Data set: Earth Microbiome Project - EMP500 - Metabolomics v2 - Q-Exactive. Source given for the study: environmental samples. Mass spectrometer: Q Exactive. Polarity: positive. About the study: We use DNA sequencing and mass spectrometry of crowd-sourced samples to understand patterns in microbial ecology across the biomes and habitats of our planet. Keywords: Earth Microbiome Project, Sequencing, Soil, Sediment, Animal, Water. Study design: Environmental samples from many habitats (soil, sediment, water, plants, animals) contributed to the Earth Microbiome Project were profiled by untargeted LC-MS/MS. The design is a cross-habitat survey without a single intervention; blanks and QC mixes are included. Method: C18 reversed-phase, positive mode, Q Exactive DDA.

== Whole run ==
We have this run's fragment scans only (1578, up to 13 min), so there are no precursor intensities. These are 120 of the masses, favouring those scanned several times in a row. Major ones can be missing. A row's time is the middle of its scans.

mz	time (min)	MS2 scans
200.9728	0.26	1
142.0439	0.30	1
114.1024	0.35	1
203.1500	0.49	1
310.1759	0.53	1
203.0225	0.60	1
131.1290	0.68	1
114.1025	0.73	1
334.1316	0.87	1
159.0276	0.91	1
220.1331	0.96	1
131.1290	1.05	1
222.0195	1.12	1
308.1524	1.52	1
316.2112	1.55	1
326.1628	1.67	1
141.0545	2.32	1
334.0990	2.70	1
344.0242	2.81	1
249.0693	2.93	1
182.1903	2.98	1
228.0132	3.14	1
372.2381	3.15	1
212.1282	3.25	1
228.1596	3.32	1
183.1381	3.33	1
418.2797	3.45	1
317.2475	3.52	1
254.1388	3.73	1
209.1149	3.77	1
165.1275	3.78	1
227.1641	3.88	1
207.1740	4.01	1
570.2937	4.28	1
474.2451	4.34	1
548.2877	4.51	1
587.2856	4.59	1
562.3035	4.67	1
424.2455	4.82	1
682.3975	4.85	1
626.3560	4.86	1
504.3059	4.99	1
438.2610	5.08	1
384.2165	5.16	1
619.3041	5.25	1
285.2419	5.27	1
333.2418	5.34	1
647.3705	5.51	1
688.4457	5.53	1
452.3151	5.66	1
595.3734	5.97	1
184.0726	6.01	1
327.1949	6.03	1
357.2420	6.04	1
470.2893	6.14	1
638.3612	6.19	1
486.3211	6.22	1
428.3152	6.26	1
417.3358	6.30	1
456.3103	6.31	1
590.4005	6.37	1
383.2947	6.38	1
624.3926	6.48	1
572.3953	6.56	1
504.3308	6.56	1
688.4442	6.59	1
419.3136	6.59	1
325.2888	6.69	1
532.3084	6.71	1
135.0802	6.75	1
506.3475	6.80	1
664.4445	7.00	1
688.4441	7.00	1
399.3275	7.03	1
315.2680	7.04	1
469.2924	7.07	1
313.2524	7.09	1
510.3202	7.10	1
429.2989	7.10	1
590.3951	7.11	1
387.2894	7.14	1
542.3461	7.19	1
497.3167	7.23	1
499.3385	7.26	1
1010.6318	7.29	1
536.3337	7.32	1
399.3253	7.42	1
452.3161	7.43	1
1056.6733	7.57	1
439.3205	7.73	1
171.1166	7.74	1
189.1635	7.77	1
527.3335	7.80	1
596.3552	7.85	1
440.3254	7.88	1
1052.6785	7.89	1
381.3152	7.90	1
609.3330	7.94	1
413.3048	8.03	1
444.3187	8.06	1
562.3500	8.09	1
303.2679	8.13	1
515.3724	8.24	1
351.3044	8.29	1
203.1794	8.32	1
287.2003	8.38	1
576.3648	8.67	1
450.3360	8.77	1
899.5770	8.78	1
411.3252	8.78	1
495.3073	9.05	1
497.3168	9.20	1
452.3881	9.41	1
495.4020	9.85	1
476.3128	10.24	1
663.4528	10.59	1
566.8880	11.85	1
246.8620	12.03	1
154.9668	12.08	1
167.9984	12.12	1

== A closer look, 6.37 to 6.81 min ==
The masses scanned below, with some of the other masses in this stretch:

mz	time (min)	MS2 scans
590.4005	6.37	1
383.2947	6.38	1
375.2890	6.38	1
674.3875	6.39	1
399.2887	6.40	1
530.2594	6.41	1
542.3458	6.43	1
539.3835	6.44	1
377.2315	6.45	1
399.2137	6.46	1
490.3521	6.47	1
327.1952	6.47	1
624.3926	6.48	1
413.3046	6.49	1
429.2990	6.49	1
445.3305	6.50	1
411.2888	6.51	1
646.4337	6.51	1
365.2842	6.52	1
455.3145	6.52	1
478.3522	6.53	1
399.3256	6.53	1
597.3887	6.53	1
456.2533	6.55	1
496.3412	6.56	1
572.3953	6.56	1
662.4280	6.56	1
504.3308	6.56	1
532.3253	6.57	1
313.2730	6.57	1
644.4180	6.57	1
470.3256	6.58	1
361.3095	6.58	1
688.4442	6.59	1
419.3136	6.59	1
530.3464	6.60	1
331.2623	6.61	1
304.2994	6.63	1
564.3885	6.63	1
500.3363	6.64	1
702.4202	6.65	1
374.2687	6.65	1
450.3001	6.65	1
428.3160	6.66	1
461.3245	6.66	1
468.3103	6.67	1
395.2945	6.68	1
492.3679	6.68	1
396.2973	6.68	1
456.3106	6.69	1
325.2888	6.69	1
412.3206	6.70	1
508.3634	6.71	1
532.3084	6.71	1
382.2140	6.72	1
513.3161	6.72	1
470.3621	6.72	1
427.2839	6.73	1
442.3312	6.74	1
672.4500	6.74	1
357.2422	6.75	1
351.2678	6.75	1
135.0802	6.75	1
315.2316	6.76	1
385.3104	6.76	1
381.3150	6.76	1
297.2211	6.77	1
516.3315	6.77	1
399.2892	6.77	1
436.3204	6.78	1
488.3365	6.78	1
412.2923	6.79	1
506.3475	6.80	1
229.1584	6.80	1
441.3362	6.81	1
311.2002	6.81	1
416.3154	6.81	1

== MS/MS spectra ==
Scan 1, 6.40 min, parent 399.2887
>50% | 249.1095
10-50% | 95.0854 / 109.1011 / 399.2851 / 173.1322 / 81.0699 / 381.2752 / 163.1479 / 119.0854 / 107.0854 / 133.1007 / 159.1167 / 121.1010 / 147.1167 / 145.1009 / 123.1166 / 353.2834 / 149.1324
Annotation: Mass differences fit CH2O2 to 353.2834. Fragments with one fitting formula: 173.1322 C13H17+, 163.1479 C12H19+, 159.1167 C12H15+, 149.1324 C11H17+, 147.1167 C11H15+, 145.1009 C11H13+, 119.0854 C9H11+, 109.1011 C8H13+, 107.0854 C8H11+, 95.0854 C7H11+, 81.0699 C6H9+. Formula: undetermined. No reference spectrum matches.

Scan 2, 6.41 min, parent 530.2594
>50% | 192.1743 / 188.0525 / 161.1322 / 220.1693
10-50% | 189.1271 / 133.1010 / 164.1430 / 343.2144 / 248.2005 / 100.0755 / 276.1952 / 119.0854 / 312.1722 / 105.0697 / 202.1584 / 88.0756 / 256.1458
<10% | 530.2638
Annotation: Fragments with one fitting formula: 164.1430 C11H18N+, 161.1322 C12H17+, 119.0854 C9H11+, 105.0697 C8H9+, 100.0755 C5H10NO+, 88.0756 C4H10NO+. Formula: undetermined. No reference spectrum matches.

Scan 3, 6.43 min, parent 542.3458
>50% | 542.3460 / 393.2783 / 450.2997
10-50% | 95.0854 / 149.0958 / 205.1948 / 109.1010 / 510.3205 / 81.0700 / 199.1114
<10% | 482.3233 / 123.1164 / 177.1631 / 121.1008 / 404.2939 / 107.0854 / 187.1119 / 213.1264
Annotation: Likely formula C32H47NO6 ([M+H]+, ion C32H48NO6+).
Peak formulas, by exact mass:
- m/z 542.3460 precursor
- m/z 510.3205 C31H44NO5+ (loss of CH4O)
- m/z 450.2997 C29H40NO3+ (loss of C3H8O3)
- m/z 404.2939 C28H38NO+ (loss of C4H10O5)
- m/z 393.2783 C27H37O2+ (loss of C5H11NO4)
- m/z 213.1264 C15H17O+
- m/z 205.1948 C15H25+
- m/z 199.1114 C14H15O+
- m/z 187.1119 C13H15O+
- m/z 177.1631 C13H21+
- m/z 149.0958 C10H13O+
- m/z 109.1010 C8H13+
- m/z 107.0854 C8H11+
- m/z 95.0854 C7H11+
- m/z 81.0700 C6H9+

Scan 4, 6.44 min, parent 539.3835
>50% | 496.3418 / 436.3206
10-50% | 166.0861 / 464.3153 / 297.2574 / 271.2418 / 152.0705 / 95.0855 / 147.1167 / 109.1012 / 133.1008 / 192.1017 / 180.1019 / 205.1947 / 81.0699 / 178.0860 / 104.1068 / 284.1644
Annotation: Best ion formula, uncertain: C33H51N2O4+.
Peak formulas, by exact mass:
- m/z 496.3418 C31H46NO4+ (loss of C2H5N)
- m/z 464.3153 C30H42NO3+ (loss of C3H9NO)
- m/z 436.3206 C29H42NO2+ (loss of C4H9NO2)
- m/z 297.2574 C22H33+
- m/z 284.1644 C18H22NO2+
- m/z 271.2418 C20H31+
- m/z 205.1947 C15H25+
- m/z 192.1017 C11H14NO2+
- m/z 180.1019 C10H14NO2+
- m/z 178.0860 C10H12NO2+
- m/z 166.0861 C9H12NO2+
- m/z 152.0705 C8H10NO2+
- m/z 147.1167 C11H15+
- m/z 109.1012 C8H13+
- m/z 104.1068 C5H14NO+
- m/z 95.0855 C7H11+
- m/z 81.0699 C6H9+

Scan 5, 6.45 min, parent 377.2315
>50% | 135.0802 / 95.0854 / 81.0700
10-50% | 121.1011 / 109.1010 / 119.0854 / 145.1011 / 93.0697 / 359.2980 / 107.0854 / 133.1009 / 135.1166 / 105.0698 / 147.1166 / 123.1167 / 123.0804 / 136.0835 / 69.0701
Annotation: Ion formula C22H33O5+; adduct and structure open.
Peak formulas, by exact mass:
- m/z 147.1166 C11H15+
- m/z 145.1011 C11H13+
- m/z 135.0802 C9H11O+
- m/z 123.0804 C8H11O+
- m/z 119.0854 C9H11+
- m/z 109.1010 C8H13+
- m/z 107.0854 C8H11+
- m/z 105.0698 C8H9+
- m/z 95.0854 C7H11+
- m/z 93.0697 C7H9+
- m/z 81.0700 C6H9+
- m/z 69.0701 C5H9+

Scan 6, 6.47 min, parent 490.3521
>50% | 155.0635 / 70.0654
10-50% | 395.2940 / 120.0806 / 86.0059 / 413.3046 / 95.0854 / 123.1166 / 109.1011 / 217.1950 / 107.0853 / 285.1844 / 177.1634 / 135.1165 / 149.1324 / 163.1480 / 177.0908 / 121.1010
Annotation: Best ion formula, uncertain: C29H48NO5+.
Peak formulas, by exact mass:
- m/z 413.3046 C27H41O3+ (loss of C2H7NO2)
- m/z 395.2940 C27H39O2+
- m/z 285.1844 C19H25O2+
- m/z 217.1950 C16H25+
- m/z 177.1634 C13H21+
- m/z 177.0908 C11H13O2+
- m/z 163.1480 C12H19+
- m/z 149.1324 C11H17+
- m/z 120.0806 C8H10N+
- m/z 109.1011 C8H13+
- m/z 107.0853 C8H11+
- m/z 95.0854 C7H11+
- m/z 70.0654 C4H8N+

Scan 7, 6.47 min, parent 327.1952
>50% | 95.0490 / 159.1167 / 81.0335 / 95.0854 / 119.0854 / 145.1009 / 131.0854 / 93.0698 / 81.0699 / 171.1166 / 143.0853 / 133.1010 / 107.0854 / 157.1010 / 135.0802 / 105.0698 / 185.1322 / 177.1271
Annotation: Ion formula C21H27O3+; adduct and structure open.
Peak formulas, by exact mass:
- m/z 185.1322 C14H17+ (loss of C7H10O3)
- m/z 177.1271 C12H17O+ (loss of C9H10O2)
- m/z 171.1166 C13H15+ (loss of C8H12O3)
- m/z 159.1167 C12H15+ (loss of C9H12O3)
- m/z 157.1010 C12H13+ (loss of C9H14O3)
- m/z 145.1009 C11H13+ (loss of C10H14O3)
- m/z 143.0853 C11H11+ (loss of C10H16O3)
- m/z 135.0802 C9H11O+ (loss of C12H16O2)
- m/z 131.0854 C10H11+ (loss of C11H16O3)
- m/z 119.0854 C9H11+
- m/z 107.0854 C8H11+
- m/z 105.0698 C8H9+
- m/z 95.0854 C7H11+
- m/z 95.0490 C6H7O+
- m/z 93.0698 C7H9+
- m/z 81.0699 C6H9+
- m/z 81.0335 C5H5O+

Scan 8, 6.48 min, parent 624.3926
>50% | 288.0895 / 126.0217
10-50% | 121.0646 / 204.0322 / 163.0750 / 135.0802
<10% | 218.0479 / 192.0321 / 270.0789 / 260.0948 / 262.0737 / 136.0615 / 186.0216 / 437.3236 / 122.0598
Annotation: Fragments with one fitting formula: 135.0802 C9H11O+, 121.0646 C8H9O+. Formula: undetermined. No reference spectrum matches.

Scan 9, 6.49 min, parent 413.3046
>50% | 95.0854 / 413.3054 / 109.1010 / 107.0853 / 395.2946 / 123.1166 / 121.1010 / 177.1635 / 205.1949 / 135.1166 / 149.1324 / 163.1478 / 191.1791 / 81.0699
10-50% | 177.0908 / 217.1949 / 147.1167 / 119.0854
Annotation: Ion formula C27H41O3+; adduct and structure open.
Peak formulas, by exact mass:
- m/z 413.3054 precursor
- m/z 395.2946 C27H39O2+ (loss of H2O)
- m/z 217.1949 C16H25+ (loss of C11H16O3)
- m/z 205.1949 C15H25+
- m/z 191.1791 C14H23+
- m/z 177.1635 C13H21+
- m/z 177.0908 C11H13O2+
- m/z 163.1478 C12H19+
- m/z 149.1324 C11H17+
- m/z 147.1167 C11H15+
- m/z 119.0854 C9H11+
- m/z 109.1010 C8H13+
- m/z 107.0853 C8H11+
- m/z 95.0854 C7H11+
- m/z 81.0699 C6H9+

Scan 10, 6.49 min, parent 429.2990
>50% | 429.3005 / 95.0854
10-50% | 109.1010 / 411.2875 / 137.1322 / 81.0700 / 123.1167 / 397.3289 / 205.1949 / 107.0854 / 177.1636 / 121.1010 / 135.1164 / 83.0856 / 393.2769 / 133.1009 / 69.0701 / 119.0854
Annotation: Ion formula C27H41O4+; adduct and structure open.
Peak formulas, by exact mass:
- m/z 429.3005 precursor
- m/z 205.1949 C15H25+
- m/z 177.1636 C13H21+
- m/z 137.1322 C10H17+
- m/z 119.0854 C9H11+
- m/z 109.1010 C8H13+
- m/z 107.0854 C8H11+
- m/z 95.0854 C7H11+
- m/z 83.0856 C6H11+
- m/z 81.0700 C6H9+
- m/z 69.0701 C5H9+

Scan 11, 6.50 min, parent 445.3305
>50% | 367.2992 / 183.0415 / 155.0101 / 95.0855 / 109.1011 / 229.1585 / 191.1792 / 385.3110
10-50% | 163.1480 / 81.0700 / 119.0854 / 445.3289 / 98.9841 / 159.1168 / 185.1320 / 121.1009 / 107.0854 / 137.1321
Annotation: Ion formula C28H45O4+; adduct and structure open.
Peak formulas, by exact mass:
- m/z 445.3289 precursor
- m/z 385.3110 C26H41O2+ (loss of C2H4O2)
- m/z 367.2992 C26H39O+ (loss of C2H6O3)
- m/z 229.1585 C16H21O+
- m/z 191.1792 C14H23+
- m/z 185.1320 C14H17+
- m/z 163.1480 C12H19+
- m/z 159.1168 C12H15+
- m/z 137.1321 C10H17+
- m/z 119.0854 C9H11+
- m/z 109.1011 C8H13+
- m/z 107.0854 C8H11+
- m/z 95.0855 C7H11+
- m/z 81.0700 C6H9+

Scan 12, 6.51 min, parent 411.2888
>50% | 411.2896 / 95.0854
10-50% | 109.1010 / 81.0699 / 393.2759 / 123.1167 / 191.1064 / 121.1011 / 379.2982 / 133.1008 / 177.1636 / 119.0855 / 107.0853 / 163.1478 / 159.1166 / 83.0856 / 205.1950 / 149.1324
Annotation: Ion formula C27H39O3+; adduct and structure open.
Peak formulas, by exact mass:
- m/z 411.2896 precursor
- m/z 205.1950 C15H25+
- m/z 191.1064 C12H15O2+
- m/z 177.1636 C13H21+
- m/z 163.1478 C12H19+
- m/z 159.1166 C12H15+
- m/z 149.1324 C11H17+
- m/z 119.0855 C9H11+
- m/z 109.1010 C8H13+
- m/z 107.0853 C8H11+
- m/z 95.0854 C7H11+
- m/z 83.0856 C6H11+
- m/z 81.0699 C6H9+

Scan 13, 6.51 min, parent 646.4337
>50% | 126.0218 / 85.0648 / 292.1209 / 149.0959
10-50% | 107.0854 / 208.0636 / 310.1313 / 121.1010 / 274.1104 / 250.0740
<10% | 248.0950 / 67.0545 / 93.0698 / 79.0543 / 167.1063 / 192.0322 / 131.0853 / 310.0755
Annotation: Fragments with one fitting formula: 149.0959 C10H13O+, 107.0854 C8H11+, 93.0698 C7H9+, 85.0648 C5H9O+, 79.0543 C6H7+, 67.0545 C5H7+. Tentative formulas, best first: C34H64NO8S+ 0.15. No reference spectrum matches.

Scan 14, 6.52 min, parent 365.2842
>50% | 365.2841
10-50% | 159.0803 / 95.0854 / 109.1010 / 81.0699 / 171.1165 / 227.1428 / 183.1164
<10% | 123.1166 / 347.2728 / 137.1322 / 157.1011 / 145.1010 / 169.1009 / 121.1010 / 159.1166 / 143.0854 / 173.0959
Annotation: Best ion formula, uncertain: C26H37O+.
Peak formulas, by exact mass:
- m/z 365.2841 precursor
- m/z 347.2728 C26H35+ (loss of H2O)
- m/z 227.1428 C16H19O+ (loss of C10H18)
- m/z 183.1164 C14H15+ (loss of C12H22O)
- m/z 173.0959 C12H13O+ (loss of C14H24)
- m/z 171.1165 C13H15+ (loss of C13H22O)
- m/z 169.1009 C13H13+ (loss of C13H24O)
- m/z 159.1166 C12H15+
- m/z 159.0803 C11H11O+
- m/z 157.1011 C12H13+
- m/z 145.1010 C11H13+
- m/z 143.0854 C11H11+
- m/z 137.1322 C10H17+
- m/z 109.1010 C8H13+
- m/z 95.0854 C7H11+
- m/z 81.0699 C6H9+

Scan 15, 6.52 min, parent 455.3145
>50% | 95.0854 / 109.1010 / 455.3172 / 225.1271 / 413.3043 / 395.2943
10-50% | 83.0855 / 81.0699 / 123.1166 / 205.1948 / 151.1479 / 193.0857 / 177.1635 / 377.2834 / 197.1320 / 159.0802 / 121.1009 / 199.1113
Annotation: Best ion formula, uncertain: C29H43O4+.
Peak formulas, by exact mass:
- m/z 455.3172 precursor
- m/z 413.3043 C27H41O3+ (loss of C2H2O)
- m/z 395.2943 C27H39O2+ (loss of C2H4O2)
- m/z 377.2834 C27H37O+ (loss of C2H6O3)
- m/z 225.1271 C16H17O+
- m/z 205.1948 C15H25+
- m/z 199.1113 C14H15O+
- m/z 197.1320 C15H17+
- m/z 193.0857 C11H13O3+
- m/z 177.1635 C13H21+
- m/z 159.0802 C11H11O+
- m/z 151.1479 C11H19+
- m/z 109.1010 C8H13+
- m/z 95.0854 C7H11+
- m/z 83.0855 C6H11+
- m/z 81.0699 C6H9+

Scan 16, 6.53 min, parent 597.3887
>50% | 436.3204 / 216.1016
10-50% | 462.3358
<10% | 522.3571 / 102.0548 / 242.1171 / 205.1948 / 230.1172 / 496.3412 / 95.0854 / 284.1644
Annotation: Best ion formula, uncertain: C35H53N2O6+.
Peak formulas, by exact mass:
- m/z 522.3571 C33H48NO4+ (loss of C2H5NO2)
- m/z 462.3358 C31H44NO2+ (loss of C4H9NO4)
- m/z 436.3204 C29H42NO2+ (loss of C6H11NO4)
- m/z 242.1171 C15H16NO2+
- m/z 216.1016 C13H14NO2+
- m/z 205.1948 C15H25+
- m/z 102.0548 C4H8NO2+

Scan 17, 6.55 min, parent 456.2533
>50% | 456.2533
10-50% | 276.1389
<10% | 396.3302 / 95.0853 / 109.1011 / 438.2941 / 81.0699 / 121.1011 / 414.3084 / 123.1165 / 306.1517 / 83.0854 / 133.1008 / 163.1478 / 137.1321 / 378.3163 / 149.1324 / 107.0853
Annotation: Fragments with one fitting formula: 109.1011 C8H13+, 95.0853 C7H11+, 81.0699 C6H9+. Tentative formulas, best first: C30H34NO3+ 0.46. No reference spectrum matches.

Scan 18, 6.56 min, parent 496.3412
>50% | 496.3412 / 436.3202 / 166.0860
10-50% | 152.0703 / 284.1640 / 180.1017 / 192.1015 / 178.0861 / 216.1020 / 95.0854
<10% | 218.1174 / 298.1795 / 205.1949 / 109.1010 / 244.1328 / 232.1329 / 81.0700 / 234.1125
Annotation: Ion formula C31H46NO4+; adduct and structure open.
Peak formulas, by exact mass:
- m/z 496.3412 precursor
- m/z 436.3202 C29H42NO2+ (loss of C2H4O2)
- m/z 298.1795 C19H24NO2+ (loss of C12H22O2)
- m/z 284.1640 C18H22NO2+
- m/z 244.1328 C15H18NO2+
- m/z 234.1125 C13H16NO3+
- m/z 232.1329 C14H18NO2+
- m/z 218.1174 C13H16NO2+
- m/z 216.1020 C13H14NO2+
- m/z 205.1949 C15H25+
- m/z 192.1015 C11H14NO2+
- m/z 180.1017 C10H14NO2+
- m/z 178.0861 C10H12NO2+
- m/z 166.0860 C9H12NO2+
- m/z 152.0703 C8H10NO2+
- m/z 109.1010 C8H13+
- m/z 95.0854 C7H11+
- m/z 81.0700 C6H9+

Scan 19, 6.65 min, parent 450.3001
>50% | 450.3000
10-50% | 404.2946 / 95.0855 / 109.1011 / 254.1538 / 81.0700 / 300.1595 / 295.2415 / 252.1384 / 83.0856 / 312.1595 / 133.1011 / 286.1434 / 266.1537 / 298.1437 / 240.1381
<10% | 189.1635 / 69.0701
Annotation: Ion formula C29H40NO3+; adduct and structure open.
Peak formulas, by exact mass:
- m/z 450.3000 precursor
- m/z 404.2946 C28H38NO+ (loss of CH2O2)
- m/z 312.1595 C19H22NO3+ (loss of C10H18)
- m/z 300.1595 C18H22NO3+ (loss of C11H18)
- m/z 298.1437 C18H20NO3+ (loss of C11H20)
- m/z 295.2415 C22H31+ (loss of C7H9NO3)
- m/z 286.1434 C17H20NO3+ (loss of C12H20)
- m/z 266.1537 C18H20NO+ (loss of C11H20O2)
- m/z 254.1538 C17H20NO+ (loss of C12H20O2)
- m/z 252.1384 C17H18NO+ (loss of C12H22O2)
- m/z 240.1381 C16H18NO+
- m/z 189.1635 C14H21+
- m/z 109.1011 C8H13+
- m/z 95.0855 C7H11+
- m/z 83.0856 C6H11+
- m/z 81.0700 C6H9+
- m/z 69.0701 C5H9+

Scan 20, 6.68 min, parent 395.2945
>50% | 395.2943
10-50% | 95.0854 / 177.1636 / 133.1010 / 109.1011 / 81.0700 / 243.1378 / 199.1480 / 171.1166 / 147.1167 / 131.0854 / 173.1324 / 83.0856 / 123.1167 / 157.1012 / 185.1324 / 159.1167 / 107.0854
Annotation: Ion formula C27H39O2+; adduct and structure open.
Peak formulas, by exact mass:
- m/z 395.2943 precursor
- m/z 243.1378 C16H19O2+ (loss of C11H20)
- m/z 199.1480 C15H19+ (loss of C12H20O2)
- m/z 185.1324 C14H17+
- m/z 177.1636 C13H21+
- m/z 173.1324 C13H17+
- m/z 171.1166 C13H15+
- m/z 159.1167 C12H15+
- m/z 157.1012 C12H13+
- m/z 147.1167 C11H15+
- m/z 131.0854 C10H11+
- m/z 109.1011 C8H13+
- m/z 107.0854 C8H11+
- m/z 95.0854 C7H11+
- m/z 83.0856 C6H11+
- m/z 81.0700 C6H9+

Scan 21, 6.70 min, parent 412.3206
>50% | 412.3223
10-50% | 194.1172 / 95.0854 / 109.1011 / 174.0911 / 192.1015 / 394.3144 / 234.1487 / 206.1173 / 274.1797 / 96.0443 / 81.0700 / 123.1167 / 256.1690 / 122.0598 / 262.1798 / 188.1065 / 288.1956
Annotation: Best ion formula, uncertain: C27H42NO2+.
Peak formulas, by exact mass:
- m/z 412.3223 precursor
- m/z 288.1956 C18H26NO2+ (loss of C9H16)
- m/z 274.1797 C17H24NO2+ (loss of C10H18)
- m/z 262.1798 C16H24NO2+ (loss of C11H18)
- m/z 256.1690 C17H22NO+ (loss of C10H20O)
- m/z 234.1487 C14H20NO2+ (loss of C13H22)
- m/z 206.1173 C12H16NO2+
- m/z 194.1172 C11H16NO2+
- m/z 192.1015 C11H14NO2+
- m/z 188.1065 C12H14NO+
- m/z 174.0911 C11H12NO+
- m/z 122.0598 C7H8NO+
- m/z 109.1011 C8H13+
- m/z 96.0443 C5H6NO+
- m/z 95.0854 C7H11+
- m/z 81.0700 C6H9+

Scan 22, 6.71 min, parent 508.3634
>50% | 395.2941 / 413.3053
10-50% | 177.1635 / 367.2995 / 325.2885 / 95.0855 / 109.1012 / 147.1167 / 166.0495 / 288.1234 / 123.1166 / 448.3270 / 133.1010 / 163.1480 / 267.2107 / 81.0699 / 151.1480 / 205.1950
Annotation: Likely formula C29H46O6 ([M+NH4]+, ion C29H50NO6+).
Peak formulas, by exact mass:
- m/z 413.3053 C27H41O3+
- m/z 395.2941 C27H39O2+
- m/z 367.2995 C26H39O+
- m/z 325.2885 C24H37+ (loss of C5H13NO6)
- m/z 267.2107 C20H27+
- m/z 205.1950 C15H25+
- m/z 177.1635 C13H21+
- m/z 166.0495 C8H8NO3+
- m/z 163.1480 C12H19+
- m/z 151.1480 C11H19+
- m/z 147.1167 C11H15+
- m/z 109.1012 C8H13+
- m/z 95.0855 C7H11+
- m/z 81.0699 C6H9+

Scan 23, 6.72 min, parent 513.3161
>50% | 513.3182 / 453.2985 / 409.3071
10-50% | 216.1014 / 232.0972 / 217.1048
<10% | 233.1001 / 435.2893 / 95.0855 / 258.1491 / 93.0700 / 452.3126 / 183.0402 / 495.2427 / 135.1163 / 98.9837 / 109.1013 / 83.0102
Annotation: Likely formula C29H46O6 ([M+Na]+, ion C29H46NaO6+).
Peak formulas, by exact mass:
- m/z 513.3182 precursor
- m/z 435.2893 C29H39O3+
- m/z 409.3071 C26H42NaO2+ (loss of C3H4O4)
- m/z 233.1001 C8H18NaO6+
- m/z 217.1048 C8H18NaO5+
- m/z 95.0855 C7H11+

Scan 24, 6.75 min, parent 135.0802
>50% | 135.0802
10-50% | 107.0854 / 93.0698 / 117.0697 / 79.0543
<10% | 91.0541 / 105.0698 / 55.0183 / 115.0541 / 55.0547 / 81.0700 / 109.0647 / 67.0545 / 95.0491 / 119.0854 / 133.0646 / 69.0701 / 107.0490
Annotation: Ion formula C9H11O+; adduct and structure open.
Peak formulas, by exact mass:
- m/z 135.0802 precursor
- m/z 117.0697 C9H9+ (loss of H2O)
- m/z 109.0647 C7H9O+ (loss of C2H2)
- m/z 107.0854 C8H11+ (loss of CO)
- m/z 105.0698 C8H9+ (loss of CH2O)
- m/z 95.0491 C6H7O+ (loss of C3H4)
- m/z 93.0698 C7H9+ (loss of C2H2O)
- m/z 91.0541 C7H7+ (loss of C2H4O)
- m/z 81.0700 C6H9+ (loss of C3H2O)
- m/z 79.0543 C6H7+ (loss of C3H4O)
- m/z 69.0701 C5H9+ (loss of C4H2O)
- m/z 67.0545 C5H7+ (loss of C4H4O)
- m/z 55.0547 C4H7+ (loss of C5H4O)
- m/z 55.0183 C3H3O+ (loss of C6H8)

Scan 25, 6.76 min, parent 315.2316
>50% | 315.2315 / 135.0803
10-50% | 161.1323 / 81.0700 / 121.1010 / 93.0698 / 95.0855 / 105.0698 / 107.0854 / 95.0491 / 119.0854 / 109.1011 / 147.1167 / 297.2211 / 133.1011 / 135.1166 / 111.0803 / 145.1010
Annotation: Likely formula C21H30O2 ([M+H]+, ion C21H31O2+).
Peak formulas, by exact mass:
- m/z 315.2315 precursor
- m/z 297.2211 C21H29O+ (loss of H2O)
- m/z 161.1323 C12H17+ (loss of C9H14O2)
- m/z 147.1167 C11H15+ (loss of C10H16O2)
- m/z 145.1010 C11H13+ (loss of C10H18O2)
- m/z 135.0803 C9H11O+ (loss of C12H20O)
- m/z 119.0854 C9H11+ (loss of C12H20O2)
- m/z 111.0803 C7H11O+
- m/z 109.1011 C8H13+
- m/z 107.0854 C8H11+
- m/z 105.0698 C8H9+
- m/z 95.0855 C7H11+
- m/z 95.0491 C6H7O+
- m/z 93.0698 C7H9+
- m/z 81.0700 C6H9+

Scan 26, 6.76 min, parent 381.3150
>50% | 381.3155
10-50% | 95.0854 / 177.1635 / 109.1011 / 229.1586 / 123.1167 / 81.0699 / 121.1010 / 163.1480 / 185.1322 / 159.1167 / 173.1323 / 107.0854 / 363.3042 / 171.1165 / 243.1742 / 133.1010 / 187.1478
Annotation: Ion formula C27H41O+; adduct and structure open.
Peak formulas, by exact mass:
- m/z 381.3155 precursor
- m/z 363.3042 C27H39+ (loss of H2O)
- m/z 243.1742 C17H23O+ (loss of C10H18)
- m/z 229.1586 C16H21O+ (loss of C11H20)
- m/z 187.1478 C14H19+ (loss of C13H22O)
- m/z 185.1322 C14H17+ (loss of C13H24O)
- m/z 177.1635 C13H21+
- m/z 173.1323 C13H17+
- m/z 171.1165 C13H15+
- m/z 163.1480 C12H19+
- m/z 159.1167 C12H15+
- m/z 109.1011 C8H13+
- m/z 107.0854 C8H11+
- m/z 95.0854 C7H11+
- m/z 81.0699 C6H9+

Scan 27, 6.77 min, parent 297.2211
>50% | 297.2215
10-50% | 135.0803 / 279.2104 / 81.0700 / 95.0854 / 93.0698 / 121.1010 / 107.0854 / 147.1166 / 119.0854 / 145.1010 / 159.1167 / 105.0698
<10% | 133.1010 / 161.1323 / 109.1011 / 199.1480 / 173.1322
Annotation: Comes out with scan 25, and together they fit one molecule, C21H30O2, as [M+H]+ there and [M+H-H2O]+ here. That would make the ion C21H29O+.
Peak formulas, by exact mass:
- m/z 297.2215 precursor
- m/z 279.2104 C21H27+ (loss of H2O)
- m/z 199.1480 C15H19+ (loss of C6H10O)
- m/z 173.1322 C13H17+ (loss of C8H12O)
- m/z 161.1323 C12H17+ (loss of C9H12O)
- m/z 159.1167 C12H15+ (loss of C9H14O)
- m/z 147.1166 C11H15+ (loss of C10H14O)
- m/z 145.1010 C11H13+ (loss of C10H16O)
- m/z 135.0803 C9H11O+ (loss of C12H18)
- m/z 119.0854 C9H11+ (loss of C12H18O)
- m/z 109.1011 C8H13+ (loss of C13H16O)
- m/z 107.0854 C8H11+ (loss of C13H18O)
- m/z 105.0698 C8H9+ (loss of C13H20O)
- m/z 95.0854 C7H11+
- m/z 93.0698 C7H9+
- m/z 81.0700 C6H9+

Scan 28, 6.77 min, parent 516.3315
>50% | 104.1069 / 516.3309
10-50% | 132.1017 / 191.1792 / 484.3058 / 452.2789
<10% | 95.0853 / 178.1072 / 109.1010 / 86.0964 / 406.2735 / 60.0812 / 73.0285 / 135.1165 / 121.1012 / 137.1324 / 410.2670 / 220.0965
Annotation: Ion formula C30H46NO6+; adduct and structure open.
Peak formulas, by exact mass:
- m/z 516.3309 precursor
- m/z 484.3058 C29H42NO5+ (loss of CH4O)
- m/z 452.2789 C28H38NO4+
- m/z 191.1792 C14H23+
- m/z 178.1072 C7H16NO4+
- m/z 132.1017 C6H14NO2+
- m/z 109.1010 C8H13+
- m/z 104.1069 C5H14NO+
- m/z 95.0853 C7H11+
- m/z 86.0964 C5H12N+

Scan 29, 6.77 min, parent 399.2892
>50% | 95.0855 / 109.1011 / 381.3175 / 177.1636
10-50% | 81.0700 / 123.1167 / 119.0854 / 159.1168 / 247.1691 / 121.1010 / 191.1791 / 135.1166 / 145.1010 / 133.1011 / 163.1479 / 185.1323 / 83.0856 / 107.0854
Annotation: Ion formula C26H39O3+; adduct and structure open.
Peak formulas, by exact mass:
- m/z 247.1691 C16H23O2+ (loss of C10H16O)
- m/z 191.1791 C14H23+
- m/z 185.1323 C14H17+
- m/z 177.1636 C13H21+
- m/z 163.1479 C12H19+
- m/z 159.1168 C12H15+
- m/z 145.1010 C11H13+
- m/z 119.0854 C9H11+
- m/z 109.1011 C8H13+
- m/z 107.0854 C8H11+
- m/z 95.0855 C7H11+
- m/z 83.0856 C6H11+
- m/z 81.0700 C6H9+

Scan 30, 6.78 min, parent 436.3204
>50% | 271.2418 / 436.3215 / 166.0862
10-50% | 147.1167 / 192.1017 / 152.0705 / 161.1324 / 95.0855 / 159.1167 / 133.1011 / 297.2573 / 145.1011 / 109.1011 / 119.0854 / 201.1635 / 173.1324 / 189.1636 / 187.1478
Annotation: Level 4: C29H42NO2+.
Peak formulas, by exact mass:
- m/z 436.3215 precursor
- m/z 297.2573 C22H33+ (loss of C7H9NO2)
- m/z 271.2418 C20H31+ (loss of C9H11NO2)
- m/z 201.1635 C15H21+
- m/z 192.1017 C11H14NO2+
- m/z 189.1636 C14H21+
- m/z 187.1478 C14H19+
- m/z 173.1324 C13H17+
- m/z 166.0862 C9H12NO2+
- m/z 161.1324 C12H17+
- m/z 159.1167 C12H15+
- m/z 152.0705 C8H10NO2+
- m/z 147.1167 C11H15+
- m/z 145.1011 C11H13+
- m/z 119.0854 C9H11+
- m/z 109.1011 C8H13+
- m/z 95.0855 C7H11+

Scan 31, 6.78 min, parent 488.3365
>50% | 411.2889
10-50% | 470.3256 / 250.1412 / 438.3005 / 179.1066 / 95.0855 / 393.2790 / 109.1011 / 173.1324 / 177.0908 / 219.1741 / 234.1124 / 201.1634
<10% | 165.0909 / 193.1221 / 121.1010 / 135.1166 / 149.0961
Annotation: Ion formula C29H46NO5+; adduct and structure open.
Peak formulas, by exact mass:
- m/z 470.3256 C29H44NO4+ (loss of H2O)
- m/z 438.3005 C28H40NO3+
- m/z 411.2889 C27H39O3+ (loss of C2H7NO2)
- m/z 393.2790 C27H37O2+
- m/z 234.1124 C13H16NO3+
- m/z 219.1741 C15H23O+
- m/z 201.1634 C15H21+
- m/z 193.1221 C12H17O2+
- m/z 179.1066 C11H15O2+
- m/z 177.0908 C11H13O2+
- m/z 173.1324 C13H17+
- m/z 165.0909 C10H13O2+
- m/z 149.0961 C10H13O+
- m/z 109.1011 C8H13+
- m/z 95.0855 C7H11+

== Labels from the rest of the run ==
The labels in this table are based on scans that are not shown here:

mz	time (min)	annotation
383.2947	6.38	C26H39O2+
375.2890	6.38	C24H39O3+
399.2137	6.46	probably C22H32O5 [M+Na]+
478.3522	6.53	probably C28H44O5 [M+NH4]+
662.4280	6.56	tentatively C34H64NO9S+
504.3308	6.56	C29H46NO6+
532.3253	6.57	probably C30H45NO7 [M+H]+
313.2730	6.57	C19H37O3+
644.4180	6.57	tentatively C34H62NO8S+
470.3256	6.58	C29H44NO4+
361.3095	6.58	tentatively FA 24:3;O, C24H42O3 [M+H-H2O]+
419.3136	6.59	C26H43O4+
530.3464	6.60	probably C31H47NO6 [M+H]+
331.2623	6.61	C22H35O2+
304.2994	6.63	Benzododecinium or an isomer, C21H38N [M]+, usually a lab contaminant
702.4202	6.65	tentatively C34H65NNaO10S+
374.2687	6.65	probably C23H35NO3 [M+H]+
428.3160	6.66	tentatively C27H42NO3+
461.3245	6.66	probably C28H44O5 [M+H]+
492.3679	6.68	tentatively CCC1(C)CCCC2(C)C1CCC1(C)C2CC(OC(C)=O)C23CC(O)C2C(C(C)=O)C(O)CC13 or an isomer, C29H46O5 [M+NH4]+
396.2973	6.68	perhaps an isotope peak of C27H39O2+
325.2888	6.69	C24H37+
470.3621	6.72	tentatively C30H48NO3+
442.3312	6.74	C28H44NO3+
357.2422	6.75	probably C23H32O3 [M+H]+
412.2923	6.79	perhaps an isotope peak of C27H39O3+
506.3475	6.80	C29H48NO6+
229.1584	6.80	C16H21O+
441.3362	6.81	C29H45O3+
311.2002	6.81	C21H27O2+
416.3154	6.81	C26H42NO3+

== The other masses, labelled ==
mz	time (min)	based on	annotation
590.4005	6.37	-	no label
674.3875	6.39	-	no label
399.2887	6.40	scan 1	no label
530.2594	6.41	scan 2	no label
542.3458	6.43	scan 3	probably C32H47NO6 [M+H]+
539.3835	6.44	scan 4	tentatively C33H51N2O4+
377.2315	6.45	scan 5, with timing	probably [M+H]+ of the molecule that gives 399.2137 (C22H32O5)
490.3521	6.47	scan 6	tentatively C29H48NO5+
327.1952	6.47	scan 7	C21H27O3+
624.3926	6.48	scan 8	no label
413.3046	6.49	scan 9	C27H41O3+
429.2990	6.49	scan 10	C27H41O4+
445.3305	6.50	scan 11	C28H45O4+
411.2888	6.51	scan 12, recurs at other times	C27H39O3+ (perhaps background, or a peak's tail)
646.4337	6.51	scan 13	no label
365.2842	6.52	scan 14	tentatively C26H37O+
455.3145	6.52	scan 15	tentatively C29H43O4+
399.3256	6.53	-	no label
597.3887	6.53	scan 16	tentatively C35H53N2O6+
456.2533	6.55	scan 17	no label
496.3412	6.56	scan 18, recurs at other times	C31H46NO4+ (perhaps background, or a peak's tail)
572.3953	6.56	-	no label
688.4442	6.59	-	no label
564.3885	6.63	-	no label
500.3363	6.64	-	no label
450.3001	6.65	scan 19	C29H40NO3+
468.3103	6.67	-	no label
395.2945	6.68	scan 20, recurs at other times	C27H39O2+ (perhaps background, or a peak's tail)
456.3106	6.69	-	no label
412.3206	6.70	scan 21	tentatively C27H42NO2+
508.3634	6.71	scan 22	probably C29H46O6 [M+NH4]+
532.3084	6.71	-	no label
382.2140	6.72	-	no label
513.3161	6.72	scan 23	probably C29H46O6 [M+Na]+
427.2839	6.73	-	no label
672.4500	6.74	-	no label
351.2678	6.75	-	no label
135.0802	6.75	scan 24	C9H11O+
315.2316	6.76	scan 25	probably C21H30O2 [M+H]+
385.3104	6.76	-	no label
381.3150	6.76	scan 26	C27H41O+
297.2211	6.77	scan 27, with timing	probably [M+H-H2O]+ of the molecule that gives 315.2316 (C21H30O2)
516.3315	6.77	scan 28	C30H46NO6+
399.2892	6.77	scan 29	C26H39O3+
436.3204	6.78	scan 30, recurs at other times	C29H42NO2+ (perhaps background, or a peak's tail)
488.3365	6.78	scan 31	C29H46NO5+

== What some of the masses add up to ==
- At 6.46 min, 2 masses probably come from one molecule, C22H32O5: 399.2137 [M+Na]+ and 377.2315 [M+H]+.
- At 6.76 min, 2 masses probably come from one molecule, C21H30O2: 315.2316 [M+H]+ and 297.2211 [M+H-H2O]+.